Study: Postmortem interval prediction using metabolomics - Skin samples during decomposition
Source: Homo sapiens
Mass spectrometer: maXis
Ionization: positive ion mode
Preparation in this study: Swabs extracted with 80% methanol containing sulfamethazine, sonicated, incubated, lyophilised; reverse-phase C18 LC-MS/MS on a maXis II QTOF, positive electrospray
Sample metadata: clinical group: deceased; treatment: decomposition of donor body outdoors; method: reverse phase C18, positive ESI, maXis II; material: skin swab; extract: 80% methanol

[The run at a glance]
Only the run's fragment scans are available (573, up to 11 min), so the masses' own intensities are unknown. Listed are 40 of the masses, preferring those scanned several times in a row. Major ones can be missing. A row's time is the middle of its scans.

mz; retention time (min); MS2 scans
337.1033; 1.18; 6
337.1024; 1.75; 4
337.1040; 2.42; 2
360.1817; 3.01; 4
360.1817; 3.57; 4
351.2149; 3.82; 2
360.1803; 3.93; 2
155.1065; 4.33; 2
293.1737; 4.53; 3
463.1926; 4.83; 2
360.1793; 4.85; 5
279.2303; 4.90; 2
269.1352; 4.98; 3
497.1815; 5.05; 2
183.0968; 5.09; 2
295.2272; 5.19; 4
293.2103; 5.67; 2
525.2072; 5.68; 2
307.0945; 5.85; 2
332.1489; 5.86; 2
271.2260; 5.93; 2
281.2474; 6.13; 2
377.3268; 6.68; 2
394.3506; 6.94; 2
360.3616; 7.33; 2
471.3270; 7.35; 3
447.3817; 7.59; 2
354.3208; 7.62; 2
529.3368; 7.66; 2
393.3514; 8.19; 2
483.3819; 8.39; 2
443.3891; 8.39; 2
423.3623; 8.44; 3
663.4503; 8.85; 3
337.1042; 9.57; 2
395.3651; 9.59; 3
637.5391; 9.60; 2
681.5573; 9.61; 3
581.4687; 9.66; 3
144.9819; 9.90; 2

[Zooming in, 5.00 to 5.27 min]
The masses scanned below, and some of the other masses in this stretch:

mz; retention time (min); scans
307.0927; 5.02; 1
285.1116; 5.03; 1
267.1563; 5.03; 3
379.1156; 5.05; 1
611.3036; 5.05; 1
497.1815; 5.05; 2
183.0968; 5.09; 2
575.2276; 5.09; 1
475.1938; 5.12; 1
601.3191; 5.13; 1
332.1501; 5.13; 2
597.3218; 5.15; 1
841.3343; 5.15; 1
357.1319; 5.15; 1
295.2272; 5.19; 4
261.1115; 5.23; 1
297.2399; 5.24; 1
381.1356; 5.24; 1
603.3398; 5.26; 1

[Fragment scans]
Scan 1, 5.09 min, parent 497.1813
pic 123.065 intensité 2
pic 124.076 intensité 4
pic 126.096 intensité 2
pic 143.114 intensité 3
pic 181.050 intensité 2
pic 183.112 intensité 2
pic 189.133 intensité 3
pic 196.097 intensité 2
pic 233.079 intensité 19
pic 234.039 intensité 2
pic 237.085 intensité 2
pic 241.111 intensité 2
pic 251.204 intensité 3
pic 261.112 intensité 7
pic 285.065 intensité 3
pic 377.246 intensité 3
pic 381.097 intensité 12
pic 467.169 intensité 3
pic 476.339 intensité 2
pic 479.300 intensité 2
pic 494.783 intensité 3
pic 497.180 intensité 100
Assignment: Likely formula C25H30O9 ([M+Na]+, ion C25H30NaO9+). Estimated probability 0.81. Likely class: Benzene and substituted derivatives. A better scan would help confirm this.
Assigned peaks:
123.065 C4H11O4+
181.050 C9H9O4+
381.097 C19H18NaO7+
467.169 C24H28NaO8+
497.180 C25H30NaO9+ (precursor)

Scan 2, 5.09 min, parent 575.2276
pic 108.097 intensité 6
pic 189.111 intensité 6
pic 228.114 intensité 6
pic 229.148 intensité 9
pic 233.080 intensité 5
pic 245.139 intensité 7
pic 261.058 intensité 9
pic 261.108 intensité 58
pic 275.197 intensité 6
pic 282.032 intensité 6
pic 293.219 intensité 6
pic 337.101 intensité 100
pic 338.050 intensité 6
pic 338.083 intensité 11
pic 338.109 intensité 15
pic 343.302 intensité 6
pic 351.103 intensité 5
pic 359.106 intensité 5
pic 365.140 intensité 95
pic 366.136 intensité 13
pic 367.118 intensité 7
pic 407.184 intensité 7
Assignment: Likely formula C31H36O9 ([M+Na]+, ion C31H36NaO9+). A better scan would help confirm this. Estimated probability 0.72.
Assigned peaks:
189.111 C9H17O4+
245.139 C12H21O5+
261.108 C13H18NaO4+
275.197 C16H28NaO2+
337.101 C18H18NaO5+

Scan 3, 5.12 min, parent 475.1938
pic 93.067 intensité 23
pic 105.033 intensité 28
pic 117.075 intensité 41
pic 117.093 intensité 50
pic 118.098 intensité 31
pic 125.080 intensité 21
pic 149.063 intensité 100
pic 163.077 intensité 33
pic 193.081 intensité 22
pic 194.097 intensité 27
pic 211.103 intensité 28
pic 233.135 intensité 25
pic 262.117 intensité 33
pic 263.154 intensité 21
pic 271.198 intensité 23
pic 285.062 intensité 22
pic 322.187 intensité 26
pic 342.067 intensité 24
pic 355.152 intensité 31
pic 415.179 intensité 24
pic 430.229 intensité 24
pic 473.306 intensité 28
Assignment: Tentative composition C25H31O9+. Another ion of the same compound would help confirm this. Much of the strong signal is not assigned to this ion.

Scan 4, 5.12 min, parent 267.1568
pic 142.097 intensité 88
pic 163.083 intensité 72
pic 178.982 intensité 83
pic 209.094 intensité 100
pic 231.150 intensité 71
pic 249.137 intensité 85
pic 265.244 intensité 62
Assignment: Tentative composition C15H23O4+. A better scan would help confirm this.

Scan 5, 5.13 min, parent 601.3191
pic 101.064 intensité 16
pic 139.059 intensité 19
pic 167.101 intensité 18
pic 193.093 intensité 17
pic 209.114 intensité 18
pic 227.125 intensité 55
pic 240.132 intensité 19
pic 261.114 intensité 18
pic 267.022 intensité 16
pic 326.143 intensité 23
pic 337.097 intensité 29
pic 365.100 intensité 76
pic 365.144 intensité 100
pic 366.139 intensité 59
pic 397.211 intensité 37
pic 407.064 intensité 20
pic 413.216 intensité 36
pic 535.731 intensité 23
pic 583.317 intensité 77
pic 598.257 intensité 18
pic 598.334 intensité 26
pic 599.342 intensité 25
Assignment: Unassigned.

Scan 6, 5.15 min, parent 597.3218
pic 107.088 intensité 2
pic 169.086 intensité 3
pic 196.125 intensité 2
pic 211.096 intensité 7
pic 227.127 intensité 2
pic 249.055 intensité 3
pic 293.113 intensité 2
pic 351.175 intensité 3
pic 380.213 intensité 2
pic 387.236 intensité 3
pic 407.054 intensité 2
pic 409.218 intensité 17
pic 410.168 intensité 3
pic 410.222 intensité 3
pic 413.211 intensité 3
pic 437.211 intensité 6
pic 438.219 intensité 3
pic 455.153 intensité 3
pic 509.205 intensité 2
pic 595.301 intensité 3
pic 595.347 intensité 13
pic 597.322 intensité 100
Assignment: Tentative composition C29H50NaO11+.
Assigned peaks:
169.086 C9H13O3+
249.055 C16H9O3+
351.175 C17H28NaO6+
413.211 C19H34NaO8+
437.211 C21H34NaO8+
455.153 C19H28NaO11+
597.322 C29H50NaO11+ (precursor)

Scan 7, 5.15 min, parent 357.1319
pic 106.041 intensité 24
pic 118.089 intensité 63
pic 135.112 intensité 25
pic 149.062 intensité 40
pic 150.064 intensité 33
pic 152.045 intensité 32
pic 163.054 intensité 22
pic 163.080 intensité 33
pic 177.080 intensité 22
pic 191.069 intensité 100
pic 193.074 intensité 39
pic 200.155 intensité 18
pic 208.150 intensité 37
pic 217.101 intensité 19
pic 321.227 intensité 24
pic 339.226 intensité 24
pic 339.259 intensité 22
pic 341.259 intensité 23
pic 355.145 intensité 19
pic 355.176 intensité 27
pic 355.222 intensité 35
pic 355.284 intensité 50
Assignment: Tentative composition C20H21O6+. A better scan would help confirm this. Much of the strong signal is not assigned to this ion.

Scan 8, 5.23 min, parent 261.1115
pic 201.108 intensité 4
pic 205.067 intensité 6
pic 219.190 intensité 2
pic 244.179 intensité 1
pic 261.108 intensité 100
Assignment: Tentative composition C13H18NaO4+. Another ion of the same compound would help confirm this.

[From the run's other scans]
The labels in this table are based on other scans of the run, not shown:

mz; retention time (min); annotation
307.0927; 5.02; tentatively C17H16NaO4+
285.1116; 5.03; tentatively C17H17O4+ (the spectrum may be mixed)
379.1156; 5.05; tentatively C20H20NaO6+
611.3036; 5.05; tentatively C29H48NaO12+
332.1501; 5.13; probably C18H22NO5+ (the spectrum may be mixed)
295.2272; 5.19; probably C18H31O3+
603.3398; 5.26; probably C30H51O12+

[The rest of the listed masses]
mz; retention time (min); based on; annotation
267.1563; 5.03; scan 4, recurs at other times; tentatively C15H23O4+ (perhaps background, or a peak's tail)
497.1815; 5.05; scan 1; probably C25H30O9 [M+Na]+
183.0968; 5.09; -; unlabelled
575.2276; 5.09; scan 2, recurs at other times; probably C31H36O9 [M+Na]+ (perhaps background, or a peak's tail)
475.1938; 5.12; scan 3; tentatively C25H31O9+ (the spectrum may be mixed)
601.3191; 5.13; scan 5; unlabelled
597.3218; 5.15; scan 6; tentatively C29H50NaO11+
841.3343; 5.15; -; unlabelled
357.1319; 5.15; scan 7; tentatively C20H21O6+ (the spectrum may be mixed)
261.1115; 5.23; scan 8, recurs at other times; tentatively C13H18NaO4+ (perhaps background, or a peak's tail)
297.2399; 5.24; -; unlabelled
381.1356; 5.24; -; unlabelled